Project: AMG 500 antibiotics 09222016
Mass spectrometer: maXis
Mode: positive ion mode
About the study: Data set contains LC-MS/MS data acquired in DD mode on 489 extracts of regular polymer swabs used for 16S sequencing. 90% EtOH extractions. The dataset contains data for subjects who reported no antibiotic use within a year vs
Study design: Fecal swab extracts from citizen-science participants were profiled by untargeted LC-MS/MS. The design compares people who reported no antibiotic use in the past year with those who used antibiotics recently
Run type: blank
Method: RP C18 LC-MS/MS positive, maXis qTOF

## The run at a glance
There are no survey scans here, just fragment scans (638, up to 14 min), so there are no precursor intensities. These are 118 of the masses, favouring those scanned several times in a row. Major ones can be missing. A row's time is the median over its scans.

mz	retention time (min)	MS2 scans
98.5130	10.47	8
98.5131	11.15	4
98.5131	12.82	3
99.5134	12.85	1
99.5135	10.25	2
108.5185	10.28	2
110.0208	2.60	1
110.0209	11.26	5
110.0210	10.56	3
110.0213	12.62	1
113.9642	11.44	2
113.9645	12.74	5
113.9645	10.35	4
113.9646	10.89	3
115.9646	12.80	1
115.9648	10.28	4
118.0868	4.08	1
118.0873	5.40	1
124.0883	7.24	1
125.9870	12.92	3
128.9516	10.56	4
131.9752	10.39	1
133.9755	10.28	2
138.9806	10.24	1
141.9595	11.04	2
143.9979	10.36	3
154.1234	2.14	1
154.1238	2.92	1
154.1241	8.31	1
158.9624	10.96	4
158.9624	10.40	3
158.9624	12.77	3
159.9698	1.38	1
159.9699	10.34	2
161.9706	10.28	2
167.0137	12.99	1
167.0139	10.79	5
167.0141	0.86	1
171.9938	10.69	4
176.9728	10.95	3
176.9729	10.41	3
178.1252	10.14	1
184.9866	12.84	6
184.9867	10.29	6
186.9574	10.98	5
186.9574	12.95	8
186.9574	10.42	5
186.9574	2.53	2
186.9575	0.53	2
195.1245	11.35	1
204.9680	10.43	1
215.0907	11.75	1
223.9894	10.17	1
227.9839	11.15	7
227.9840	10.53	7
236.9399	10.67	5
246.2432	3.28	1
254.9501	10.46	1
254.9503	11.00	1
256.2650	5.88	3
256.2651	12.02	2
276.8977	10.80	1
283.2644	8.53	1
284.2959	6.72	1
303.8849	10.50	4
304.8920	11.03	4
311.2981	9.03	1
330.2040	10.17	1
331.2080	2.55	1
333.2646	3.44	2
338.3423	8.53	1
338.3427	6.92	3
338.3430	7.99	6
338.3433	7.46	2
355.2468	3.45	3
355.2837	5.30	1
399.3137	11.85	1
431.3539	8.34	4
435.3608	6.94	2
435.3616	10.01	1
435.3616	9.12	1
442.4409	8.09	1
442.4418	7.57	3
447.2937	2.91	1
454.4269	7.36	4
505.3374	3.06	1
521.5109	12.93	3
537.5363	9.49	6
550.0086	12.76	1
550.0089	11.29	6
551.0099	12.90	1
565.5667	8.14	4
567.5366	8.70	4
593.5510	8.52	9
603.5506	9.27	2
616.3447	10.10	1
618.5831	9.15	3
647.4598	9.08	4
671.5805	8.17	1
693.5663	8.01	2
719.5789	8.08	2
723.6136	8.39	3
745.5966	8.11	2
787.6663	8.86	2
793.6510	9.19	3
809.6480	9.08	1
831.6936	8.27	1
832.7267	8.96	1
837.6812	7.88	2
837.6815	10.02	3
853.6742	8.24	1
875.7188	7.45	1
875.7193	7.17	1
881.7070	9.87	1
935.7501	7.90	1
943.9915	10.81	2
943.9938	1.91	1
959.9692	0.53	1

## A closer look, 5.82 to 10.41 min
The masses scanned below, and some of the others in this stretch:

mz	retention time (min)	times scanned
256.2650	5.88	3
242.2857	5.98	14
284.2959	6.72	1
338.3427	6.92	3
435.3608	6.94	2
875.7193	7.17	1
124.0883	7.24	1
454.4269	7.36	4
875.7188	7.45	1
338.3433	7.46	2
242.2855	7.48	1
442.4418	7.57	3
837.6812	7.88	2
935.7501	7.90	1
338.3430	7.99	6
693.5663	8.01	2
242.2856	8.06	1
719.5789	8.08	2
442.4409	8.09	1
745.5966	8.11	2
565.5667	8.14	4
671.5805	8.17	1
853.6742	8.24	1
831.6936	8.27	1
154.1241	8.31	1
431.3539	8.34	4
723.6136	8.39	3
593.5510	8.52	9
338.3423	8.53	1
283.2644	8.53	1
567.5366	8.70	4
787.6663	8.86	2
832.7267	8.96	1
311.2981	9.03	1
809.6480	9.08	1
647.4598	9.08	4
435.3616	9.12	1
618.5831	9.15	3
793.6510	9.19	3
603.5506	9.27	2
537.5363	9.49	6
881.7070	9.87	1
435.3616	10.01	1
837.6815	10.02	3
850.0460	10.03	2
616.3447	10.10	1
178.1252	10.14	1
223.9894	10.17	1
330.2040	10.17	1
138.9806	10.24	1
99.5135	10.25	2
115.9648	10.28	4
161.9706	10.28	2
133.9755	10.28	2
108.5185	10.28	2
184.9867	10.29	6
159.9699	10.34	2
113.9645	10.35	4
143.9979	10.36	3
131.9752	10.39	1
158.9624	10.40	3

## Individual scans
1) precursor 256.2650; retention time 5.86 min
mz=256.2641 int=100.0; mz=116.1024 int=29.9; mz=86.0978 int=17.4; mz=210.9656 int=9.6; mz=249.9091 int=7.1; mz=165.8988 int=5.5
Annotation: Composition C16H34NO+; not identified further. A better scan would help confirm this.

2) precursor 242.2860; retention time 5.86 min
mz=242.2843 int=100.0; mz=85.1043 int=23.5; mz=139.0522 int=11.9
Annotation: Composition C16H36N+; not identified further. A better scan would help confirm this.

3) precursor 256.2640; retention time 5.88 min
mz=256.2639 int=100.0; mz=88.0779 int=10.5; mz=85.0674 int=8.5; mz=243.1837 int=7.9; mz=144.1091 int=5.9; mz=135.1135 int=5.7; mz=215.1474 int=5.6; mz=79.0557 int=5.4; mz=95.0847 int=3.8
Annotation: Composition C16H34NO+; not identified further. A better scan would help confirm this.

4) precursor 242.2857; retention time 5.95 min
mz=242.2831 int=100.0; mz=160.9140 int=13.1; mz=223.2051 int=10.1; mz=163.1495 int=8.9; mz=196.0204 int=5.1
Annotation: Tentative composition C16H36N+. A better scan would help confirm this.

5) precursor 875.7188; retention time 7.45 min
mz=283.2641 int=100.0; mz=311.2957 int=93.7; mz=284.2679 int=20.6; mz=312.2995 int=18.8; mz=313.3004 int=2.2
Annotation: [M+H]+ of C50H98O11; a weak lead is CCCCCCCCCCCCCCCCCC(=O)OCCOCCOCCOCCOCCOCCOCCOCCOC(=O)CCCCCCCCCCCCCCC or something close to it.
Assigned peaks: 283.2641 C18H35O2+ | 311.2957 C20H39O2+
Chance of each structure for C50H98O11 [M+H]+: CCCCCCCCCCCCCCCCCC(=O)OCCOCCOCCOCCOCCOCCOCCOCCOC(=O)CCCCCCCCCCCCCCC 0.40 | something else 0.60

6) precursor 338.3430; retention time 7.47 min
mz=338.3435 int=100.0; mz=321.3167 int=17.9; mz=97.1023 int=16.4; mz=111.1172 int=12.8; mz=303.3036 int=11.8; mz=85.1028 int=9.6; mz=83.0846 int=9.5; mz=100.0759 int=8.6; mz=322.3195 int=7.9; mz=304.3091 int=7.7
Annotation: Tentatively the lipid FA 22:1 amide (C22H43NO, [M+H]+).

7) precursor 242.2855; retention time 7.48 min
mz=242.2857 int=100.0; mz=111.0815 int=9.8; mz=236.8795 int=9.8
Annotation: Tentative composition C16H36N+. A better scan would help confirm this.

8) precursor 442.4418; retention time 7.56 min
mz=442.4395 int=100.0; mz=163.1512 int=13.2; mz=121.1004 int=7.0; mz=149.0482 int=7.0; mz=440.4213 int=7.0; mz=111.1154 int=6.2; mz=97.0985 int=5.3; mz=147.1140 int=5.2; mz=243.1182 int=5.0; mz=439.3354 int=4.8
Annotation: Formula: undetermined. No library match.

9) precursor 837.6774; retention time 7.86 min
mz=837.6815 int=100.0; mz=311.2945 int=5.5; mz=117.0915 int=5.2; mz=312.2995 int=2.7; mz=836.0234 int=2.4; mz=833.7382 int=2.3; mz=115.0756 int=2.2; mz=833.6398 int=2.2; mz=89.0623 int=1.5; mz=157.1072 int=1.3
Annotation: Formula: undetermined. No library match.

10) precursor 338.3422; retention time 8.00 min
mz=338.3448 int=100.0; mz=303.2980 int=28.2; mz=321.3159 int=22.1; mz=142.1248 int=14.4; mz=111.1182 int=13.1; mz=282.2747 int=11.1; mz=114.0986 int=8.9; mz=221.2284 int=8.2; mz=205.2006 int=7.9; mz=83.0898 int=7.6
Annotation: Neutral losses: NH3 to 321.3159. Formula: undetermined. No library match.

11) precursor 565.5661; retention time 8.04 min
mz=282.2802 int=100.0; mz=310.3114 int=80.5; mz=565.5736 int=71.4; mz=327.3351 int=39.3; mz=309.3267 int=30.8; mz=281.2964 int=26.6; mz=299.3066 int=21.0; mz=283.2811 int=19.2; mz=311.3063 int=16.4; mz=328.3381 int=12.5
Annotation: Tentative formulas, best first: C36H73N2O2+, score 0.55. Top candidate: [M+H]+ of C36H72N2O2. If C36H73N2O2+: fragment formulas: 327.3351 C20H43N2O+, 311.3063 C19H39N2O+, 310.3114 C20H40NO+, 309.3267 C20H41N2+, 299.3066 C18H39N2O+, 282.2802 C18H36NO+, 281.2964 C18H37N2+. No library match.

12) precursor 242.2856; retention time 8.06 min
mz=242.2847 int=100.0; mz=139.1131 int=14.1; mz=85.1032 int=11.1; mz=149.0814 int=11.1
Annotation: Composition C16H36N+; not identified further. A better scan would help confirm this.

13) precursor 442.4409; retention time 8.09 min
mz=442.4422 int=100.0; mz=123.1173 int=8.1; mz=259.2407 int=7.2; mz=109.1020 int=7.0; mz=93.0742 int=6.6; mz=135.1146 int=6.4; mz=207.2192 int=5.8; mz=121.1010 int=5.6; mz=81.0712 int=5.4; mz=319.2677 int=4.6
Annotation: Tentative composition C31H56N+.

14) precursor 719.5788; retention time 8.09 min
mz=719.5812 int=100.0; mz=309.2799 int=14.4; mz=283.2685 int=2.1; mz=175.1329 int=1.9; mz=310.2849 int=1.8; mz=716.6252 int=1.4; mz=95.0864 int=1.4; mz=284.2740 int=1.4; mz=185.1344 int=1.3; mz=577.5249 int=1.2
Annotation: Formula: undetermined. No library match.

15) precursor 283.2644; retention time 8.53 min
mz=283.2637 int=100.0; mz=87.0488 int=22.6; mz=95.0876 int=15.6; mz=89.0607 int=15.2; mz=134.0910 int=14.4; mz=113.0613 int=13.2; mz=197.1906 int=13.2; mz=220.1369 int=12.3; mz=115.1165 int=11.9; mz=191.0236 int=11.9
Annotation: Tentative composition C18H35O2+. A better scan would help confirm this.

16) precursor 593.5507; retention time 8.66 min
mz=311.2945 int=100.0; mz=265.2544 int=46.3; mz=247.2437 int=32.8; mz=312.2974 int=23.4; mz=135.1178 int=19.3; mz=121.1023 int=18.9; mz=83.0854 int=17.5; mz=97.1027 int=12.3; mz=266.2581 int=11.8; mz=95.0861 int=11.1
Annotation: Tentative composition C38H73O4+. A better scan would help confirm this.
Assigned peaks: 83.0854 C6H11+ | 95.0861 C7H11+ | 135.1178 C10H15+ | 311.2945 C20H39O2+

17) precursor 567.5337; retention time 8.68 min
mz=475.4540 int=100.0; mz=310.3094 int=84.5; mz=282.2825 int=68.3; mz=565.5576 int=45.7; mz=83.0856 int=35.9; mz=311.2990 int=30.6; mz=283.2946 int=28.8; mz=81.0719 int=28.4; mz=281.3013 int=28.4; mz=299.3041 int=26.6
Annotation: Tentative composition C36H71O4+. Some main peaks are unassigned, so the spectrum may be mixed.

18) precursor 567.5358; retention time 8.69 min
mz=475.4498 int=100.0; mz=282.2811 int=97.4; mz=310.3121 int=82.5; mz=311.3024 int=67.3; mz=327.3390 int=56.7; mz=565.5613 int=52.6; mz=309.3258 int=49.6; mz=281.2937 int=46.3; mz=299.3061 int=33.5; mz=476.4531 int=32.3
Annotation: Composition C36H71O4+; not identified further. A better scan would help confirm this. Some main peaks are unassigned, so the spectrum may be mixed.

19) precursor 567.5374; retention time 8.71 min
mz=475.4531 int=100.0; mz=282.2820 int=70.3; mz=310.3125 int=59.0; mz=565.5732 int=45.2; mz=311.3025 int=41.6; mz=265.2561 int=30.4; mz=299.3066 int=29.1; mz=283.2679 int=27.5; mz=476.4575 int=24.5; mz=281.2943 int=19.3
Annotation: Composition C36H71O4+; not identified further. A better scan would help confirm this. Some main peaks are unassigned, so the spectrum may be mixed.

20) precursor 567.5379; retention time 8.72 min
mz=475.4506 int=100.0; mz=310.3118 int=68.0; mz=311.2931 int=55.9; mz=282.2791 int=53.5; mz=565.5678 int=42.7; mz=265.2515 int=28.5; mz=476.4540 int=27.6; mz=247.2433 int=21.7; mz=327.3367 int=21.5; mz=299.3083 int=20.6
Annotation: Composition C36H71O4+; not identified further. A better scan would help confirm this. Some main peaks are unassigned, so the spectrum may be mixed.

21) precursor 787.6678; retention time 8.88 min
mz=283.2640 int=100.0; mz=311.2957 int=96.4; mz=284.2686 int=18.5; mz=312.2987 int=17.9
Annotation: [M+H]+ of C46H90O9; a weak lead is CCCCCCCCCCCCCCCCCC(=O)OCCOCCOCCOCCOCCOCCOC(=O)CCCCCCCCCCCCCCC or something close to it.
Assigned peaks: 283.2640 C18H35O2+ | 311.2957 C20H39O2+

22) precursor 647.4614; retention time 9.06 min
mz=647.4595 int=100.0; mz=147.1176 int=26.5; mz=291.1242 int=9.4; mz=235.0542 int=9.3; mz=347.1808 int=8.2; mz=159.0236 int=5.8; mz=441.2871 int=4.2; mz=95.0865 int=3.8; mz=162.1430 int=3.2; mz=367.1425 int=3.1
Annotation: Ion C42H64O3P+, likely [M+H]+ of C42H63O3P; structure open. A better scan would help confirm this.
Assigned peaks: 147.1176 C11H15+ | 347.1808 C27H23+ | 647.4595 precursor

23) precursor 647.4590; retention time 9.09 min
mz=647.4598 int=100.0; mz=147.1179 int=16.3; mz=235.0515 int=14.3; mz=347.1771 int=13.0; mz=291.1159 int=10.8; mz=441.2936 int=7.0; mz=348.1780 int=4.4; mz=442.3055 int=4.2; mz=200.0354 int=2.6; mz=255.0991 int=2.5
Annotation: Tentative composition C42H64O3P+.
Assigned peaks: 235.0515 C12H12O3P+ | 647.4598 precursor

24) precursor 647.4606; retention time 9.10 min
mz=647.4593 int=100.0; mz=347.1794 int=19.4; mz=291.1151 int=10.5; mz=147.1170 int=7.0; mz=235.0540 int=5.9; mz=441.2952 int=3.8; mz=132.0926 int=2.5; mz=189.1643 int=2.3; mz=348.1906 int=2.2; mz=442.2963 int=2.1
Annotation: [M+H]+ of C42H63O3P; best candidate, uncertain: Irgafos 168, CC(C)(C)c1ccc(OP(Oc2ccc(C(C)(C)C)cc2C(C)(C)C)Oc2ccc(C(C)(C)C)cc2C(C)(C)C)c(C(C)(C)C)c1.
Assigned peaks: 132.0926 C10H12+• | 147.1170 C11H15+ | 189.1643 C14H21+ | 347.1794 C27H23+ | 647.4593 precursor
Chance of each structure for C42H63O3P [M+H]+: Irgafos 168, CC(C)(C)c1ccc(OP(Oc2ccc(C(C)(C)C)cc2C(C)(C)C)Oc2ccc(C(C)(C)C)cc2C(C)(C)C)c(C(C)(C)C)c1 0.64 | tris[2-tert-butyl-4-(2-methylpropyl)phenyl] phosphite, CC(C)Cc1ccc(OP(Oc2ccc(CC(C)C)cc2C(C)(C)C)Oc2ccc(CC(C)C)cc2C(C)(C)C)c(C(C)(C)C)c1 0.03 | something else 0.33

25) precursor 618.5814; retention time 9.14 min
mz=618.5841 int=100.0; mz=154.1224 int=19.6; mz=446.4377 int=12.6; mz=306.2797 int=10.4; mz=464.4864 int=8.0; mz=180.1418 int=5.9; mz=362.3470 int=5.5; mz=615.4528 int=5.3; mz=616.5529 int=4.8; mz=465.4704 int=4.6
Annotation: Tentative formulas, best first: C40H76NO3+, score 0.35. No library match.

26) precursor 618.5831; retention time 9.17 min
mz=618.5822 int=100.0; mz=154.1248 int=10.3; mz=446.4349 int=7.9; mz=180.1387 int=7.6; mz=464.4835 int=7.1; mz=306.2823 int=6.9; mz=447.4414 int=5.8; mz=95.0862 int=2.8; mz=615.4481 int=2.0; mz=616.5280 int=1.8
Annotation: Formula: undetermined. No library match.

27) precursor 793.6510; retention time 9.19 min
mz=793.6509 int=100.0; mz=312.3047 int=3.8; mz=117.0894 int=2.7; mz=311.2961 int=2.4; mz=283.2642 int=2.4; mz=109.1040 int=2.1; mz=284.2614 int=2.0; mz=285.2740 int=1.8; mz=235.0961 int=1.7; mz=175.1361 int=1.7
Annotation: Formula: undetermined. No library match.

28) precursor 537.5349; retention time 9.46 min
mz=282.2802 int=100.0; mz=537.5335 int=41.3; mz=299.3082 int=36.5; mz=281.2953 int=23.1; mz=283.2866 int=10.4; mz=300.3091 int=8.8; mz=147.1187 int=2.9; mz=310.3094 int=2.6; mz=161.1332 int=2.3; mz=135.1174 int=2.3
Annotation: [M+H]+ of C34H68N2O2; a weak lead is N-[2-(hexadecanoylamino)ethyl]hexadecanamide, CCCCCCCCCCCCCCCC(=O)NCCNC(=O)CCCCCCCCCCCCCCC or something close to it.
Assigned peaks: 281.2953 C18H37N2+ | 282.2802 C18H36NO+ | 537.5335 precursor

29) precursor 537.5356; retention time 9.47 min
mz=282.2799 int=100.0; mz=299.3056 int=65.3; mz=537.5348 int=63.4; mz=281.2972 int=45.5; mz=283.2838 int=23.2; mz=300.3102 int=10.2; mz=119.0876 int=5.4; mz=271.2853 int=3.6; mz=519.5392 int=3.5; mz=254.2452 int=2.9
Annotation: [M+H]+ of C34H68N2O2; a weak lead is N-[2-(hexadecanoylamino)ethyl]hexadecanamide, CCCCCCCCCCCCCCCC(=O)NCCNC(=O)CCCCCCCCCCCCCCC or something close to it. Class: Fatty Acyls. A better scan would help confirm this.
Assigned peaks: 282.2799 C18H36NO+ | 299.3056 C18H39N2O+ | 537.5348 precursor

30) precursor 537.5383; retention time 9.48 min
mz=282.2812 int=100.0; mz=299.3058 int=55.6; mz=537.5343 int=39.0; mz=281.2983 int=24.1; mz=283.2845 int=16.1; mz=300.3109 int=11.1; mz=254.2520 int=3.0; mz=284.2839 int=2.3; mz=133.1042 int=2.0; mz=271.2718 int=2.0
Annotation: Composition C34H69N2O2+; not identified further. A better scan would help confirm this.

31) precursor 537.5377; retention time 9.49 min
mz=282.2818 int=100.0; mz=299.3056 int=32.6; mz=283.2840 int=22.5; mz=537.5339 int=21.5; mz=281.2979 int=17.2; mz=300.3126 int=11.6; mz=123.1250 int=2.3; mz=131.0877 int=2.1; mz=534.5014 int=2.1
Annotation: Composition C34H69N2O2+; not identified further. A better scan would help confirm this.

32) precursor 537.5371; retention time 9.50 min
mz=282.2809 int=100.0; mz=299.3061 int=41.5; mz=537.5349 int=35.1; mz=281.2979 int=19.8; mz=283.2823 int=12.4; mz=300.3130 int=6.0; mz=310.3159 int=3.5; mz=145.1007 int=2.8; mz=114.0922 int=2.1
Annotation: Composition C34H69N2O2+; not identified further. A better scan would help confirm this.

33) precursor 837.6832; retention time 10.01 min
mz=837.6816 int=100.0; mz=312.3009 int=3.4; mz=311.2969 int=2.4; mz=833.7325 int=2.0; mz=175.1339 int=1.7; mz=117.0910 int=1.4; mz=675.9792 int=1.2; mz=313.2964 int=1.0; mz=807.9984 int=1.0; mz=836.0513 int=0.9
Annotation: Tentative composition C48H94NaO9+. This ion alone may not settle the call.

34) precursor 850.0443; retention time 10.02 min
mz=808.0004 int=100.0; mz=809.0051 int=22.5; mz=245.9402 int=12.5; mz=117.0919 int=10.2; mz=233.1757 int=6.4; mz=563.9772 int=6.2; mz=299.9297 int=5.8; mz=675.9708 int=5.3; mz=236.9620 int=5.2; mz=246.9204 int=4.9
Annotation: Neutral losses: C3H6 to 808.0004. Formula: undetermined. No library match.

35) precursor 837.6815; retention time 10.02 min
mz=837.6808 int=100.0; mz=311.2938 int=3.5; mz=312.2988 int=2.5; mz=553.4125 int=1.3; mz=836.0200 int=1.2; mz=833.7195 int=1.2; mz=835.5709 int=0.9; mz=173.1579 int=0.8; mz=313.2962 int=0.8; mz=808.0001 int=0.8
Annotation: Tentative composition C48H94NaO9+. This ion alone may not settle the call.

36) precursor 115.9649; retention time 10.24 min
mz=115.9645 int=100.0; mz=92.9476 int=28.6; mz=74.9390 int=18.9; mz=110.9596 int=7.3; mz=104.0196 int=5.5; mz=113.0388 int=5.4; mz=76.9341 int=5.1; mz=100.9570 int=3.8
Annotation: Likely inorganic or metal-containing ion.

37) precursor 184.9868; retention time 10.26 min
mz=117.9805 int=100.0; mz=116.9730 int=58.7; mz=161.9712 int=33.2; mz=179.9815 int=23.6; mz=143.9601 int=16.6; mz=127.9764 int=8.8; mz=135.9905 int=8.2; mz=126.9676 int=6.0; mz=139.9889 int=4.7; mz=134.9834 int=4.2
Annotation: Likely inorganic or metal-containing ion.

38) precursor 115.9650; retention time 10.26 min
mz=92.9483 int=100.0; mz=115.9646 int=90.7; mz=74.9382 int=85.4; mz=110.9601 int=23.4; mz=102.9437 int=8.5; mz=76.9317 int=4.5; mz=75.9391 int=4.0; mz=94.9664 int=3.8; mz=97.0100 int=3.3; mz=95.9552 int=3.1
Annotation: Likely inorganic or metal-containing ion.

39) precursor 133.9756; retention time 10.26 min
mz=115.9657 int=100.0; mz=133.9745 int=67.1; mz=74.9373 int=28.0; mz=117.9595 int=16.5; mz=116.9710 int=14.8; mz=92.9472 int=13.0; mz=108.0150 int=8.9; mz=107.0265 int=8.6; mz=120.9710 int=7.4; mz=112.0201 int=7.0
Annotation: Likely inorganic or metal-containing ion.

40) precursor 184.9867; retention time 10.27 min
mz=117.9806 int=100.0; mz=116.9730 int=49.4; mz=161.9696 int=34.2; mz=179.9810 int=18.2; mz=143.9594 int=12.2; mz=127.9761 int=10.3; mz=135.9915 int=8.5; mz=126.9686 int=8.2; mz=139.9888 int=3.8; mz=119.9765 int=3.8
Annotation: Likely inorganic or metal-containing ion.

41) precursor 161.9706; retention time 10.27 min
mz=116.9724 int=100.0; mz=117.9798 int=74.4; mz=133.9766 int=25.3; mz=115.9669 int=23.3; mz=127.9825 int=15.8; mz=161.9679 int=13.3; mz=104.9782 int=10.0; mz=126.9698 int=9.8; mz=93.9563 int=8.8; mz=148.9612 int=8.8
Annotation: Likely inorganic or metal-containing ion.

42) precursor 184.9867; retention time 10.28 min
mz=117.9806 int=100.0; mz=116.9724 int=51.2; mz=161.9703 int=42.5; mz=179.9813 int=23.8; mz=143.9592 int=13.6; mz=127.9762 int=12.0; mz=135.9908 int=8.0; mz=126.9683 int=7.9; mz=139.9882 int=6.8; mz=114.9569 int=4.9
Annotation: Likely inorganic or metal-containing ion.

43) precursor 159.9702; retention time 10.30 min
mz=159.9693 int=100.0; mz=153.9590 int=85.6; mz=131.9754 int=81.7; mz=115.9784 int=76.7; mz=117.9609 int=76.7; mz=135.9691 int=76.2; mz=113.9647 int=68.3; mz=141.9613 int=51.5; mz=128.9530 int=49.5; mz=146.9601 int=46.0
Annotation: Tentative composition C4H2NO4S+. A better scan would help confirm this. Some main peaks are unassigned, so the spectrum may be mixed.

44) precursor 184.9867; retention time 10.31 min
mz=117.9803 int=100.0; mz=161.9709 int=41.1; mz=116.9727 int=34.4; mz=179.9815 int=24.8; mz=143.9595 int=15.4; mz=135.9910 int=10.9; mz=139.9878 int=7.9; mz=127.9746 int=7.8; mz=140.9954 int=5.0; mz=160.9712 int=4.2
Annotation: Likely inorganic or metal-containing ion.

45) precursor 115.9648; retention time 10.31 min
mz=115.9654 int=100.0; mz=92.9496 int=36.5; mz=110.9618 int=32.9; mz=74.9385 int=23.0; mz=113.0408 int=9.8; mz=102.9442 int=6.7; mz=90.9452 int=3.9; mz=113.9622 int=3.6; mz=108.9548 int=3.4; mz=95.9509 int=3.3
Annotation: Likely inorganic or metal-containing ion.

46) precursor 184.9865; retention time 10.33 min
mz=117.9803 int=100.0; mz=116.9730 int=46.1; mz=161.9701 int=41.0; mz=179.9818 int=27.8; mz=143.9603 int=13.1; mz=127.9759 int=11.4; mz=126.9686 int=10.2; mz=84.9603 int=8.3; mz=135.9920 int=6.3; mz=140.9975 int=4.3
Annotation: Likely inorganic or metal-containing ion.

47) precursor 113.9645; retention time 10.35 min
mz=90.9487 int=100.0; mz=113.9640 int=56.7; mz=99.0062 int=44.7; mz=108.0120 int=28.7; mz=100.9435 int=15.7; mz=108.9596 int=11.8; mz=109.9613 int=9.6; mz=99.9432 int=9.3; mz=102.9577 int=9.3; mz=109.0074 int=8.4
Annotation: Likely inorganic or metal-containing ion.

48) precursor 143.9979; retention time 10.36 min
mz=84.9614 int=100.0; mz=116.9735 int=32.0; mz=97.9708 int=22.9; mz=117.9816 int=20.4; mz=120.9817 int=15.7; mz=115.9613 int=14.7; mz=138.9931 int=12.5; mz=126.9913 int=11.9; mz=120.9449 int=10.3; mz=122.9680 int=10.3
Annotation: Likely inorganic or metal-containing ion.

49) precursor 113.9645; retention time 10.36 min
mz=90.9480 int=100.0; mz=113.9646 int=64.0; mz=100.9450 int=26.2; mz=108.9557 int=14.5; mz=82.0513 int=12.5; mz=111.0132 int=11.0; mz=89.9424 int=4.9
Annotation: Reads as iron adduct ion (FeC2H4NO+).

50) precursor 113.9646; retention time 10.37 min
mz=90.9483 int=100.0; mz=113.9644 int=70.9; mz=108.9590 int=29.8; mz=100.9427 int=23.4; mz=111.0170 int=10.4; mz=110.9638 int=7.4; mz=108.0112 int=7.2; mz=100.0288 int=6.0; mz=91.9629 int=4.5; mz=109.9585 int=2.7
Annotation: Reads as iron adduct ion (FeC2H4NO+).

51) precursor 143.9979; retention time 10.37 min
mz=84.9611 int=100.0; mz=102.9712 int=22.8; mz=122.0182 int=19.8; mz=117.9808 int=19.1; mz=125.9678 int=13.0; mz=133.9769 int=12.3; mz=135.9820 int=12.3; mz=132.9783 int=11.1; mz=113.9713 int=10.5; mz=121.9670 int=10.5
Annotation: Likely inorganic or metal-containing ion. A better scan would help confirm this.

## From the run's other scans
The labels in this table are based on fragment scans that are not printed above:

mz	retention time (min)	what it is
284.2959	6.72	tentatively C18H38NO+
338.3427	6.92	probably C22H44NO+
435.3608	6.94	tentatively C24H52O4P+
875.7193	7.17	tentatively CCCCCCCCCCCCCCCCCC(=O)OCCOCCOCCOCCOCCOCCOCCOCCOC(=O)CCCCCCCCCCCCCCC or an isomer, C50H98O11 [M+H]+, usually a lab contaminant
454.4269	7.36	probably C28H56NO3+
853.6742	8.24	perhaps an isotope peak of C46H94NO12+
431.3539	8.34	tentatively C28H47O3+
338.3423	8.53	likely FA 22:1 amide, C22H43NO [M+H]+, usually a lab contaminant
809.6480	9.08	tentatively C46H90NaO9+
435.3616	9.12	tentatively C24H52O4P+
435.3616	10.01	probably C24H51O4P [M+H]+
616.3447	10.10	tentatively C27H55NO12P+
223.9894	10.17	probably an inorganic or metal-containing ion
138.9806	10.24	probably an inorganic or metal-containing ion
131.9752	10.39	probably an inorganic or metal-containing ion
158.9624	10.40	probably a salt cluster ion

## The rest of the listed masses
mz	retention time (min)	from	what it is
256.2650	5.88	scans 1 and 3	probably C16H34NO+
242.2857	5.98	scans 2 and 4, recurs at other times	probably C16H36N+ (perhaps background, or a peak's tail)
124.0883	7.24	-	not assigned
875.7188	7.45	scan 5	tentatively CCCCCCCCCCCCCCCCCC(=O)OCCOCCOCCOCCOCCOCCOCCOCCOC(=O)CCCCCCCCCCCCCCC or an isomer, C50H98O11 [M+H]+, usually a lab contaminant
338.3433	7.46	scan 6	tentatively FA 22:1 amide, C22H43NO [M+H]+, usually a lab contaminant
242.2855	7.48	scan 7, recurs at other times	tentatively C16H36N+ (perhaps background, or a peak's tail)
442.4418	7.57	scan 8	not assigned
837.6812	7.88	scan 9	not assigned
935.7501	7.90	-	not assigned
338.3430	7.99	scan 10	not assigned
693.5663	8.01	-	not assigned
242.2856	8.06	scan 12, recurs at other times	probably C16H36N+ (perhaps background, or a peak's tail)
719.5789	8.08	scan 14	not assigned
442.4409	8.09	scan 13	tentatively C31H56N+
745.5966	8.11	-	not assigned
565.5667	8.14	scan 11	not assigned
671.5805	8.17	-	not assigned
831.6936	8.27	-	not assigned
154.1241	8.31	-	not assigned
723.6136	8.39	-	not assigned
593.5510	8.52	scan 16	tentatively C38H73O4+
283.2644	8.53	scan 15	tentatively C18H35O2+
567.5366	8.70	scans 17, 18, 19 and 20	tentatively C36H71O4+ (the spectrum may be mixed)
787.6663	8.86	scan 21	tentatively CCCCCCCCCCCCCCCCCC(=O)OCCOCCOCCOCCOCCOCCOC(=O)CCCCCCCCCCCCCCC or an isomer, C46H90O9 [M+H]+, usually a lab contaminant
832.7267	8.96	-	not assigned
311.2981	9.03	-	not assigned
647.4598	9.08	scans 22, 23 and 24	tentatively Irgafos 168, C42H63O3P [M+H]+, usually a lab contaminant
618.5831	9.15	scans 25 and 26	not assigned
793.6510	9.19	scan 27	not assigned
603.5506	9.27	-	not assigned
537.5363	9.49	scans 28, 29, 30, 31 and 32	tentatively N-[2-(hexadecanoylamino)ethyl]hexadecanamide or an isomer, C34H68N2O2 [M+H]+, usually a lab contaminant
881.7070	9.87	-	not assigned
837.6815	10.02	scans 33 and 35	tentatively C48H94NaO9+
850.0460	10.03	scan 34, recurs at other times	not assigned (perhaps background, or a peak's tail)
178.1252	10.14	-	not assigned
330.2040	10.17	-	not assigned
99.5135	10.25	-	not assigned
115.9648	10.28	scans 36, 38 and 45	probably an inorganic or metal-containing ion
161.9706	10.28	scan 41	probably an inorganic or metal-containing ion
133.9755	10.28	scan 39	probably an inorganic or metal-containing ion
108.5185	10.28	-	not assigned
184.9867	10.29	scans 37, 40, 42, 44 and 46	probably an inorganic or metal-containing ion
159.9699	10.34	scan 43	tentatively C4H2NO4S+ (the spectrum may be mixed)
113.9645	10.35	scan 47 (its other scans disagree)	probably an inorganic or metal-containing ion
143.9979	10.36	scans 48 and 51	probably an inorganic or metal-containing ion